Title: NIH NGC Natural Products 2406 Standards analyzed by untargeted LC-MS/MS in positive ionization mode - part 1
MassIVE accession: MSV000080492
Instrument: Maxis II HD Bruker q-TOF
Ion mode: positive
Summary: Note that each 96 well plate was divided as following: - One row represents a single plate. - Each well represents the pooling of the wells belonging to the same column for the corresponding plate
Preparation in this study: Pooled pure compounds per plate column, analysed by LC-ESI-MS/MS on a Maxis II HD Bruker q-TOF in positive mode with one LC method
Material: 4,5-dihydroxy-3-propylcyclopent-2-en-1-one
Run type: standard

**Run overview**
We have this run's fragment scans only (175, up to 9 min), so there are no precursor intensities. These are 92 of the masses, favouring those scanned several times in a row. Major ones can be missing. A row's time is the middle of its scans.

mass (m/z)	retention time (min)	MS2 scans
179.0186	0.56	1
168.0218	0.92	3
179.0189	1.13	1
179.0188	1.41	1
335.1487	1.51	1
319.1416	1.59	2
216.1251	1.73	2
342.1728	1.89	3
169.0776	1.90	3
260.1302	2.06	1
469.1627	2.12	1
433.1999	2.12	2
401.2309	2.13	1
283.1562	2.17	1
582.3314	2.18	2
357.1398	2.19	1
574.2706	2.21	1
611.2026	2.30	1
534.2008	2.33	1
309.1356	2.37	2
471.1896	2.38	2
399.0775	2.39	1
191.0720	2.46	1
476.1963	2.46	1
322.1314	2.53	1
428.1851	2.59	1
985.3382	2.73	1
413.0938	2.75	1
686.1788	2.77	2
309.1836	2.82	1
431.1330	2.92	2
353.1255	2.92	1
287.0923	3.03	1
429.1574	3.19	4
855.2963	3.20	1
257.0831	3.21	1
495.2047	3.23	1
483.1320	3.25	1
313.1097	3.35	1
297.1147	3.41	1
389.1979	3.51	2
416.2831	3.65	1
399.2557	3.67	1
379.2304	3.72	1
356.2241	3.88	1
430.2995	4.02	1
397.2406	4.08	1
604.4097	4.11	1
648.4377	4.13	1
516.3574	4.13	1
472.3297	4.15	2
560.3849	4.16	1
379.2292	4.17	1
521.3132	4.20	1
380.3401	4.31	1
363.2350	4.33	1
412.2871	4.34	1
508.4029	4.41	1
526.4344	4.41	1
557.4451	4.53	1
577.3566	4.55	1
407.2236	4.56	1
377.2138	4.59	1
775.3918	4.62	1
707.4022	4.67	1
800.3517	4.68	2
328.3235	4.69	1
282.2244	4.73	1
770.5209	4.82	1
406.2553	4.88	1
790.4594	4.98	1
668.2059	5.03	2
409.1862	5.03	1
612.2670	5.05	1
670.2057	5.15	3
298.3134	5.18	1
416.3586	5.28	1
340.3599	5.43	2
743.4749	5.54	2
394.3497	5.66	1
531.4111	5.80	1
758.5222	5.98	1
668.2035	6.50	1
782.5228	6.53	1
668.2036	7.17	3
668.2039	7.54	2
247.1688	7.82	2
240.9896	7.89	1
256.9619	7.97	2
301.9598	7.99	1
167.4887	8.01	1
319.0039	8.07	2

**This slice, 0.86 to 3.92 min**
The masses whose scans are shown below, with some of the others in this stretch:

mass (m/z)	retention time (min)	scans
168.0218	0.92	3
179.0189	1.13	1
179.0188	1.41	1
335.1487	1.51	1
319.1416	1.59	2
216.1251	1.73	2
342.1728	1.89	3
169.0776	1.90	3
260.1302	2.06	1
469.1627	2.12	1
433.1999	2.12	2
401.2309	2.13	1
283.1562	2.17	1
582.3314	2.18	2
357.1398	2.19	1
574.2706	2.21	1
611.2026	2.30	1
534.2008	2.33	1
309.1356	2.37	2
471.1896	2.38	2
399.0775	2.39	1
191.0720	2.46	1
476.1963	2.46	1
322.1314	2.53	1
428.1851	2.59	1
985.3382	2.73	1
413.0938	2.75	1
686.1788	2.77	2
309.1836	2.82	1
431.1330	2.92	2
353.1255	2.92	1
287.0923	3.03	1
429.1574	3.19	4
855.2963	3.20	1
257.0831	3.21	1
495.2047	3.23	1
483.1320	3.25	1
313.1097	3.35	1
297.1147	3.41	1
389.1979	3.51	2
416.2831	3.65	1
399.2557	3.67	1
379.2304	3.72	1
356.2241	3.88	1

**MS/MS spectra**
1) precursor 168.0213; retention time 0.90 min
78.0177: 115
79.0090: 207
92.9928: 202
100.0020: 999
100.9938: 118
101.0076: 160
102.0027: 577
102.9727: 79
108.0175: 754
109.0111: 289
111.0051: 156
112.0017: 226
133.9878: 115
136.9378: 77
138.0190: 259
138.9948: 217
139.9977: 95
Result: Probably not a sample metabolite as such: magnesium adduct ion, MgC5H8N2OS+. Confidence 0.67.

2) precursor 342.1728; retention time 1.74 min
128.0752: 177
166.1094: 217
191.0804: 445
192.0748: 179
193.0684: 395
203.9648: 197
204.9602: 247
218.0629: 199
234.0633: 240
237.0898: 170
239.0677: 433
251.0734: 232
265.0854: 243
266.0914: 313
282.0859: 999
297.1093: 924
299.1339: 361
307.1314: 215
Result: Ion formula probably C20H24NO4+.

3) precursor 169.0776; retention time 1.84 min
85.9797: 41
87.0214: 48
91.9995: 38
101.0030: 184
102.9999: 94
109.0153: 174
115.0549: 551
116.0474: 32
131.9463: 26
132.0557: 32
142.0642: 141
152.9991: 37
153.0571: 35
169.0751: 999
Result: Ion C11H9N2+, likely [M+H]+ of C11H8N2; structure open. Confidence 0.89.
Fragment ions:
  169.0751 = precursor
  142.0642 = C10H8N+
  115.0549 = C9H7+
Structure candidates for C11H8N2 [M+H]+, most likely first:
  Norharman, c1ccc2c(c1)[nH]c1cnccc12 0.16
  Carboline, c1ccc2c(c1)[nH]c1ncccc12 0.08
  other 0.76

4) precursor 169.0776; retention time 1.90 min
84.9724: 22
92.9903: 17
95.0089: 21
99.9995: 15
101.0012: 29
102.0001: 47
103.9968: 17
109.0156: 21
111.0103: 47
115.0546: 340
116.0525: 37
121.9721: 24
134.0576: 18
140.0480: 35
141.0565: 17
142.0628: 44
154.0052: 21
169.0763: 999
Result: Ion C11H9N2+, likely [M+H]+ of C11H8N2; structure open. Confidence 0.89.
Fragment ions:
  169.0763 = precursor
  140.0480 = C10H6N+
  115.0546 = C9H7+
Structure candidates for C11H8N2 [M+H]+, most likely first:
  Norharman, c1ccc2c(c1)[nH]c1cnccc12 0.05
  Carboline, c1ccc2c(c1)[nH]c1ncccc12 0.05
  other 0.90

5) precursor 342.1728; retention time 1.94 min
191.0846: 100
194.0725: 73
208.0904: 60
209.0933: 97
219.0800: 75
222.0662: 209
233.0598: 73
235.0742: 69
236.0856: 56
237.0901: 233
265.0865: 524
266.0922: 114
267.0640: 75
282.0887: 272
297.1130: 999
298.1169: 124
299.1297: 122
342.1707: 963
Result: Composition C20H24NO4+; not identified further. Confidence 1.00. Likely class: Aporphines.
Fragment ions:
  342.1707 = precursor
  299.1297 = C18H19O4+
  297.1130 = C18H17O4+
  265.0865 = C17H13O3+
  237.0901 = C16H13O2+
  191.0846 = C15H11+

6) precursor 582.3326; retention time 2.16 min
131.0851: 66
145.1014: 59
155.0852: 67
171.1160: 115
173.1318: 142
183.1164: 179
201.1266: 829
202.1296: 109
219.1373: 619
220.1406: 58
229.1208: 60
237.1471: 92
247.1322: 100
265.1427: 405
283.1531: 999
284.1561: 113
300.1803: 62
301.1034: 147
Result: [2M+NH4]+ of C15H22O5, probably CC(C)(O)C1=CCC23COC(C2)C(O)(C(=O)O)CCC13. Another ion of the same compound would help confirm this. Confidence 0.81.
Fragment ions:
  301.1034 = C24H13+
  300.1803 = C15H26NO5+
  283.1531 = C15H23O5+
  265.1427 = C15H21O4+
  247.1322 = C15H19O3+
  237.1471 = C14H21O3+ from *C1(O)CCC2C(C(C)(C)O)=CCC23COC1C3
  229.1208 = C15H17O2+
  219.1373 = C14H19O2+
  201.1266 = C14H17O+
  183.1164 = C14H15+
  173.1318 = C13H17+
  171.1160 = C13H15+
  155.0852 = C12H11+
  145.1014 = C11H13+
  131.0851 = C10H11+

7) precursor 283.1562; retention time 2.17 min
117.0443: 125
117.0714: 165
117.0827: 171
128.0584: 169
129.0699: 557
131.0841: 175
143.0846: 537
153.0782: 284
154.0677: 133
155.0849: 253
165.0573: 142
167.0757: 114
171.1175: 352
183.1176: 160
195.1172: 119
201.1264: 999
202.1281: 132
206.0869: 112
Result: Comes out with scan 6, and the two masses fit one molecule, C15H22O5, as [2M+NH4]+ there and [M+H]+ here. C15H22O5, seen as [M+H]+; assigned to CC(C)(O)C1=CCC23COC(C2)C(O)(C(=O)O)CCC13. Confidence 1.00. Likely class: Prenol lipids.
Fragment ions:
  201.1264 = C14H17O+
  183.1176 = C14H15+
  171.1175 = C13H15+
  155.0849 = C12H11+
  143.0846 = C11H11+
  131.0841 = C10H11+
  129.0699 = C10H9+
  117.0714 = C9H9+
Structure candidates for C15H22O5 [M+H]+, most likely first:
  CC(C)(O)C1=CCC23COC(C2)C(O)(C(=O)O)CCC13 1.00
  other 0.00

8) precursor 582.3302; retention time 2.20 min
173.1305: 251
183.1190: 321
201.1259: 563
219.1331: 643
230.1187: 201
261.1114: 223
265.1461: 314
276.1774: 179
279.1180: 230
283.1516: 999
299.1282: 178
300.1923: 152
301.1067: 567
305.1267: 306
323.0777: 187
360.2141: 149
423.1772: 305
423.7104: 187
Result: [2M+NH4]+ of C15H22O5, probably CC(C)(O)C1=CCC23COC(C2)C(O)(C(=O)O)CCC13. Another ion of the same compound would help confirm this. Confidence 0.89.
Fragment ions:
  323.0777 = C15H15O8+
  301.1067 = C17H17O5+
  299.1282 = C18H19O4+
  283.1516 = C15H23O5+
  279.1180 = C22H15+
  261.1114 = C15H17O4+
  230.1187 = C14H16NO2+
  201.1259 = C14H17O+
  183.1190 = C14H15+
  173.1305 = C13H17+

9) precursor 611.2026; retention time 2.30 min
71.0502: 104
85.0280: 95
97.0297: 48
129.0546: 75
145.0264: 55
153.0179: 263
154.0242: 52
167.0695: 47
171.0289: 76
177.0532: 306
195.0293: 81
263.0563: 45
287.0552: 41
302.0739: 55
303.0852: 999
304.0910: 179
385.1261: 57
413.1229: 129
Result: Neohesperidin, COc1ccc(C2CC(=O)c3c(O)cc(OC4OC(CO)C(O)C(O)C4OC4OC(C)C(O)C(O)C4O)cc3O2)cc1O or a close isomer (C28H34O15, [M+H]+). Confidence 0.95.
Fragment ions:
  413.1229 = C22H21O8+
  385.1261 = C21H21O7+
  303.0852 = C16H15O6+
  287.0552 = C15H11O6+
  263.0563 = C13H11O6+
  195.0293 = C9H7O5+
  177.0532 = C10H9O3+
  171.0289 = C7H7O5+
  167.0695 = C9H11O3+
  153.0179 = C7H5O4+
  129.0546 = C6H9O3+
  97.0297 = C5H5O2+
  85.0280 = C4H5O2+
  71.0502 = C4H7O+

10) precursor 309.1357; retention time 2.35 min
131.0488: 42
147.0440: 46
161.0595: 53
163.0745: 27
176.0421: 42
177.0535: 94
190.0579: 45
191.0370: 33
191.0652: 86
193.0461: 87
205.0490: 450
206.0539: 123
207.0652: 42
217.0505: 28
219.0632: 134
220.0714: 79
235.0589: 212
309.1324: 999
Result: Toddalolactone, COc1cc2oc(=O)ccc2c(OC)c1CC(O)C(C)(C)O or a close isomer (C16H20O6, [M+H]+). Confidence 0.90.
Fragment ions:
  309.1324 = precursor
  235.0589 = C12H11O5+
  219.0632 = C12H11O4+
  207.0652 = C11H11O4+
  205.0490 = C11H9O4+
  177.0535 = C10H9O3+
  163.0745 = C10H11O2+
  161.0595 = C10H9O2+
  147.0440 = C9H7O2+
  131.0488 = C9H7O+
Structure candidates for C16H20O6 [M+H]+, most likely first:
  Toddalolactone, COc1cc2oc(=O)ccc2c(OC)c1CC(O)C(C)(C)O 0.44
  Isomexoticin, COc1cc(OC)c2ccc(=O)oc2c1CC(O)C(C)(C)O 0.36
  other 0.20

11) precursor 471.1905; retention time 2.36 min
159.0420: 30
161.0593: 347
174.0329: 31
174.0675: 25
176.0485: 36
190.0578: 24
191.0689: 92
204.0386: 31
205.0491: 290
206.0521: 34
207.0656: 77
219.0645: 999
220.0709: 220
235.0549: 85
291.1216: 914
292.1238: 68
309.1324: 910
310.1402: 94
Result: Ion C22H31O11+, likely [M+H]+ of C22H30O11; structure open. Confidence 0.93.
Fragment ions:
  309.1324 = C16H21O6+
  291.1216 = C16H19O5+
  219.0645 = C12H11O4+
  207.0656 = C11H11O4+
  205.0491 = C11H9O4+
  191.0689 = C11H11O3+
  161.0593 = C10H9O2+
Structure candidates for C22H30O11 [M+H]+, most likely first:
  COc1cc2oc(=O)ccc2c(OC)c1CC(O)C(C)(C)OC1OC(CO)C(O)C(O)C1O 0.26
  COc1cc(OC)c2ccc(=O)oc2c1CC(O)C(C)(C)OC1OC(CO)C(O)C(O)C1O (in silico) 0.05
  COc1cc2oc(=O)ccc2c(OC)c1CC(OC1OC(CO)C(O)C(O)C1O)C(C)(C)O 0.04
  other 0.65

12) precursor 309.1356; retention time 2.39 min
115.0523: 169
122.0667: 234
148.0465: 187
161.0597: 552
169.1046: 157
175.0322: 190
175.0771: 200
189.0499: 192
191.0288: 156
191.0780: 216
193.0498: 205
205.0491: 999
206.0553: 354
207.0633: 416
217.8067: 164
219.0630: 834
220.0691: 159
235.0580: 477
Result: [M+H]+ of C16H20O6; a weak lead is Toddalolactone, COc1cc2oc(=O)ccc2c(OC)c1CC(O)C(C)(C)O or something close to it. Confidence 0.56.
Fragment ions:
  235.0580 = C12H11O5+
  219.0630 = C12H11O4+
  207.0633 = C11H11O4+
  205.0491 = C11H9O4+
  193.0498 = C10H9O4+
  175.0771 = C11H11O2+
  161.0597 = C10H9O2+
Structure candidates for C16H20O6 [M+H]+, most likely first:
  Toddalolactone, COc1cc2oc(=O)ccc2c(OC)c1CC(O)C(C)(C)O 0.47
  Isomexoticin, COc1cc(OC)c2ccc(=O)oc2c1CC(O)C(C)(C)O 0.20
  other 0.33

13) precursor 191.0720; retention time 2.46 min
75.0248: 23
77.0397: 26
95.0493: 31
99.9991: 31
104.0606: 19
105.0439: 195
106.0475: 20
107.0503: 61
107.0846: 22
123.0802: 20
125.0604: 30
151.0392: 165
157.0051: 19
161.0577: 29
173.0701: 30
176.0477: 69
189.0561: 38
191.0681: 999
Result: Ion C11H11O3+, likely [M+H]+ of C11H10O3; structure open.

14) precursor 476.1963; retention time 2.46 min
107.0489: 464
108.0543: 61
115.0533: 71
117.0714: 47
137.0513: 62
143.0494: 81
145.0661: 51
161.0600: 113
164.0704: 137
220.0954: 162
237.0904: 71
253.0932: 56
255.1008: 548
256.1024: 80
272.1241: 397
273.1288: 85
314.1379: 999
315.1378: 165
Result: Ion C24H30NO9+, likely [M+H]+ of C24H29NO9; structure open. Confidence 0.97.
Fragment ions:
  315.1378 = C22H19O2+
  314.1379 = C18H20NO4+
  255.1008 = C16H15O3+
  253.0932 = C9H17O8+
  237.0904 = C16H13O2+
  220.0954 = C12H14NO3+
  164.0704 = C9H10NO2+
  161.0600 = C10H9O2+
  145.0661 = C10H9O+
  143.0494 = C10H7O+
  117.0714 = C9H9+
  115.0533 = C9H7+
  107.0489 = C7H7O+

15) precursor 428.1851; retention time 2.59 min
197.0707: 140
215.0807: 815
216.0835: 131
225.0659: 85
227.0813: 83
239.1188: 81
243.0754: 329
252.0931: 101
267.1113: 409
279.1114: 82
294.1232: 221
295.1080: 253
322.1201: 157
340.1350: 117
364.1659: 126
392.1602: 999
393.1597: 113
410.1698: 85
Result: Ion formula probably C22H26N3O6+. Confidence 0.69.
Fragment ions:
  410.1698 = C22H24N3O5+
  392.1602 = C22H22N3O4+
  364.1659 = C21H22N3O3+
  322.1201 = C18H16N3O3+
  295.1080 = C17H15N2O3+
  294.1232 = C17H16N3O2+
  279.1114 = C17H15N2O2+
  267.1113 = C16H15N2O2+
  243.0754 = C13H11N2O3+
  239.1188 = C15H15N2O+
  227.0813 = C13H11N2O2+
  225.0659 = C13H9N2O2+
  215.0807 = C12H11N2O2+
  197.0707 = C12H9N2O+

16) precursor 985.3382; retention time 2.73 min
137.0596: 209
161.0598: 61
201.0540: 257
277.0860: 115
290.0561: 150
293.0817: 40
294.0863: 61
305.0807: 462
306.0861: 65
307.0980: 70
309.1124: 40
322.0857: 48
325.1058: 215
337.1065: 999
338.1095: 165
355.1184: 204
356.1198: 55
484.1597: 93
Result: Ion formula probably C48H57O22+. Confidence 0.54.
Fragment ions:
  355.1184 = C20H19O6+
  337.1065 = C20H17O5+
  325.1058 = C19H17O5+
  309.1124 = C19H17O4+
  307.0980 = C19H15O4+
  305.0807 = C19H13O4+
  277.0860 = C18H13O3+
  201.0540 = C12H9O3+
  161.0598 = C10H9O2+
  137.0596 = C8H9O2+

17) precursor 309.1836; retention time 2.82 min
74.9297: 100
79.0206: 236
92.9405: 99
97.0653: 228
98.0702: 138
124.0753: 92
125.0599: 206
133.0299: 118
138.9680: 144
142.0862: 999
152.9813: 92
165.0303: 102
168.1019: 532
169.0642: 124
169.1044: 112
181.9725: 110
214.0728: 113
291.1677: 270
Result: Ion formula probably C16H25N2O4+. Confidence 0.52.
Fragment ions:
  291.1677 = C16H23N2O3+
  169.0642 = C12H9O+
  168.1019 = C9H14NO2+
  165.0303 = C7H5N2O3+
  142.0862 = C7H12NO2+
  133.0299 = C8H5O2+
  125.0599 = C7H9O2+
  124.0753 = C7H10NO+
  97.0653 = C6H9O+

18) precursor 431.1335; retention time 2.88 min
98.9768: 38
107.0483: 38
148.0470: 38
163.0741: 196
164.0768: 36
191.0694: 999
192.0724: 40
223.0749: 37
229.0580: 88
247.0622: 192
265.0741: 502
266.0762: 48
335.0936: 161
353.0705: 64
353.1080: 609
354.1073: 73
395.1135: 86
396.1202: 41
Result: Ion formula probably C22H23O9+. Confidence 0.52.
Fragment ions:
  395.1135 = C22H19O7+
  335.0936 = C20H15O5+
  247.0622 = C13H11O5+
  229.0580 = C6H13O9+
  191.0694 = C11H11O3+
  163.0741 = C10H11O2+

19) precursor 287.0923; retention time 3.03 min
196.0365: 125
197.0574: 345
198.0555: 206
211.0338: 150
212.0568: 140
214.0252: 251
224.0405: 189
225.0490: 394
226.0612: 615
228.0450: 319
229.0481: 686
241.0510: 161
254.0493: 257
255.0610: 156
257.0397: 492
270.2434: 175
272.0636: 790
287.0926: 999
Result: Ion formula probably C16H15O5+. Much of the strong signal is not assigned to this ion.

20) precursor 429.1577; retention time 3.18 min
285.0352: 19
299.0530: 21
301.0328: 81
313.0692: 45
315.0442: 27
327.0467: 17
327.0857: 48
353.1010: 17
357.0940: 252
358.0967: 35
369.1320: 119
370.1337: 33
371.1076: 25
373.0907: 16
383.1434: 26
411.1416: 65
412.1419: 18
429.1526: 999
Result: Ion formula probably C23H25O8+. Confidence 0.54.
Fragment ions:
  429.1526 = precursor
  411.1416 = C23H23O7+
  373.0907 = C19H17O8+
  369.1320 = C21H21O6+
  357.0940 = C19H17O7+
  353.1010 = C20H17O6+
  327.0857 = C18H15O6+
  327.0467 = C17H11O7+
  313.0692 = C17H13O6+
  301.0328 = C15H9O7+
  299.0530 = C16H11O6+

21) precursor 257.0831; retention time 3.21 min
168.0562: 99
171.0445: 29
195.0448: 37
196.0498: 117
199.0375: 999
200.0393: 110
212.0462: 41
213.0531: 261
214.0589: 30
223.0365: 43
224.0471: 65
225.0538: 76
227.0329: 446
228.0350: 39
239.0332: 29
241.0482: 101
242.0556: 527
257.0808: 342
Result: Ion C15H13O4+, likely [M+H]+ of C15H12O4; structure open. Confidence 0.99.
Fragment ions:
  257.0808 = precursor
  241.0482 = C14H9O4+
  227.0329 = C13H7O4+
  225.0538 = C14H9O3+
  213.0531 = C13H9O3+
  199.0375 = C12H7O3+

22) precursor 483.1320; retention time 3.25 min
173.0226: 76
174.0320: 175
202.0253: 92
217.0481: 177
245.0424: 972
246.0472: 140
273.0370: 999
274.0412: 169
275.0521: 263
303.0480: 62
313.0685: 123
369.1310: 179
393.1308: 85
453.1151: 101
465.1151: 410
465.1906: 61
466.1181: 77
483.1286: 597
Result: Ion C25H23O10+, likely [M+H]+ of C25H22O10; structure open. Confidence 0.92. Likely class: Benzodioxanes.
Fragment ions:
  483.1286 = precursor
  465.1151 = C25H21O9+
  453.1151 = C24H21O9+
  393.1308 = C23H21O6+
  369.1310 = C21H21O6+
  313.0685 = C17H13O6+
  303.0480 = C15H11O7+
  275.0521 = C14H11O6+
  273.0370 = C14H9O6+
  245.0424 = C13H9O5+
  217.0481 = C12H9O4+

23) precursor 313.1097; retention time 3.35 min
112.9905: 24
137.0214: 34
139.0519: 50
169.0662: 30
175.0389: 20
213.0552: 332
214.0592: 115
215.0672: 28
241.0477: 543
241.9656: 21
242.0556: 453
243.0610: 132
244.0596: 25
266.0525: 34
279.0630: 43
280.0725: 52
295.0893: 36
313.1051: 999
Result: Ion C18H17O5+, likely [M+H]+ of C18H16O5; structure open. Confidence 0.78.
Fragment ions:
  313.1051 = precursor
  279.0630 = C17H11O4+
  241.0477 = C14H9O4+
  213.0552 = C13H9O3+
  169.0662 = C12H9O+

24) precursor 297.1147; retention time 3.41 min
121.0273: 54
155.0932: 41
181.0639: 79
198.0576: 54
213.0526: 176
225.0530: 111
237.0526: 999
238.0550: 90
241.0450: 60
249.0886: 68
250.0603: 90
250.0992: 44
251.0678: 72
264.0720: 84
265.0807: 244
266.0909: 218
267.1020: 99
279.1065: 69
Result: Ion formula probably C18H17O4+. Confidence 0.66.
Fragment ions:
  267.1020 = C17H15O3+
  251.0678 = C16H11O3+
  249.0886 = C17H13O2+
  237.0526 = C15H9O3+
  225.0530 = C14H9O3+
  213.0526 = C13H9O3+
  181.0639 = C13H9O+
  121.0273 = C7H5O2+
Structure candidates for C18H16O4 [M+H]+, most likely first:
  butantrone, CCCC(=O)C1c2cccc(O)c2C(=O)c2c(O)cccc21 0.27
  other 0.73

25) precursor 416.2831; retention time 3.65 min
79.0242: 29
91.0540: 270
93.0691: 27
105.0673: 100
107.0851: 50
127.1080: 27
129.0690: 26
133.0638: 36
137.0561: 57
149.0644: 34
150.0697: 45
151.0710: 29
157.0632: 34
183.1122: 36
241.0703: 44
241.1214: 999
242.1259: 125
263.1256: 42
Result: Ion formula probably C25H38NO4+. Confidence 0.80.
Fragment ions:
  263.1256 = C15H19O4+
  241.1214 = C16H17O2+
  107.0851 = C8H11+
  91.0540 = C7H7+

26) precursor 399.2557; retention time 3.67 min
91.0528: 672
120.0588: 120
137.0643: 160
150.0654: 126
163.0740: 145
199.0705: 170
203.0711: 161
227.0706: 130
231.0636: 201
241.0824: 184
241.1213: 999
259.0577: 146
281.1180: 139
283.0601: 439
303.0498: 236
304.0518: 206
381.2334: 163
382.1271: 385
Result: Ion formula probably C25H35O4+. Another ion of the same compound would help confirm this. Much of the strong signal is not assigned to this ion.

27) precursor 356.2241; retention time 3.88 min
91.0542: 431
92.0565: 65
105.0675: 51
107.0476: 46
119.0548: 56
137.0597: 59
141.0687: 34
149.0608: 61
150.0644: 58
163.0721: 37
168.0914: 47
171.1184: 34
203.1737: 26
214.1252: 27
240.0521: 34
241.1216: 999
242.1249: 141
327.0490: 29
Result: Ion formula probably C22H30NO3+. Confidence 0.54.
Fragment ions:
  241.1216 = C16H17O2+
  149.0608 = C9H9O2+
  137.0597 = C8H9O2+
  107.0476 = C7H7O+
  91.0542 = C7H7+

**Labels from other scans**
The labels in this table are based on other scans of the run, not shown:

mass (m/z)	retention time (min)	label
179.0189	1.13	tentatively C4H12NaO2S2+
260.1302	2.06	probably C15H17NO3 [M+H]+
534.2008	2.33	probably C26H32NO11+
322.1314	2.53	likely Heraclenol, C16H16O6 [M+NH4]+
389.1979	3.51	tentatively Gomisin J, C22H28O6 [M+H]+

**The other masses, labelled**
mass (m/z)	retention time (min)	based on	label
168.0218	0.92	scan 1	probably a magnesium adduct ion
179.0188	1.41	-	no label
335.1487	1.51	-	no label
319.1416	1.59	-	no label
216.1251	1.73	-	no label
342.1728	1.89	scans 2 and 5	tentatively C20H24NO4+
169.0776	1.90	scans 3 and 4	probably C11H8N2 [M+H]+
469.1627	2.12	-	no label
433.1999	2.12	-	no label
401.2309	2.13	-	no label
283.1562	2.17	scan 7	CC(C)(O)C1=CCC23COC(C2)C(O)(C(=O)O)CCC13, C15H22O5 [M+H]+
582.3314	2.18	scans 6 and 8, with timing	probably [2M+NH4]+ of the molecule that gives 283.1562 (CC(C)(O)C1=CCC23COC(C2)C(O)(C(=O)O)CCC13)
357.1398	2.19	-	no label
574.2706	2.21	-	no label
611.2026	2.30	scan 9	Neohesperidin or an isomer, C28H34O15 [M+H]+
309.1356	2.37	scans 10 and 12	Toddalolactone or an isomer, C16H20O6 [M+H]+
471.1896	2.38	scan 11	probably C22H30O11 [M+H]+
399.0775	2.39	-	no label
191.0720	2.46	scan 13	probably C11H10O3 [M+H]+
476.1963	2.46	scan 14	probably C24H29NO9 [M+H]+
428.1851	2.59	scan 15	tentatively C22H26N3O6+
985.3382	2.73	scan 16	tentatively C48H57O22+
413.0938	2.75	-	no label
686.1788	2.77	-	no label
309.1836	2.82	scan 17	tentatively C16H25N2O4+
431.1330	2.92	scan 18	tentatively C22H23O9+
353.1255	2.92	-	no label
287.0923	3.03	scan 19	tentatively C16H15O5+ (the spectrum may be mixed)
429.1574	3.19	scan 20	tentatively C23H25O8+
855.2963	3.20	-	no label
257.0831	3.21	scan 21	probably C15H12O4 [M+H]+
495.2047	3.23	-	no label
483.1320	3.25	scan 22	probably C25H22O10 [M+H]+
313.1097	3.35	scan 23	probably C18H16O5 [M+H]+
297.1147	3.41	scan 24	tentatively C18H17O4+
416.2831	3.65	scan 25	tentatively C25H38NO4+
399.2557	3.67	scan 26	tentatively C25H35O4+ (the spectrum may be mixed)
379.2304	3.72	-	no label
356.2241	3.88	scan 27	tentatively C22H30NO3+

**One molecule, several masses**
- At 2.17 min, 2 masses probably come from one molecule, CC(C)(O)C1=CCC23COC(C2)C(O)(C(=O)O)CCC13 (C15H22O5): 283.1562 [M+H]+ and 582.3314 [2M+NH4]+.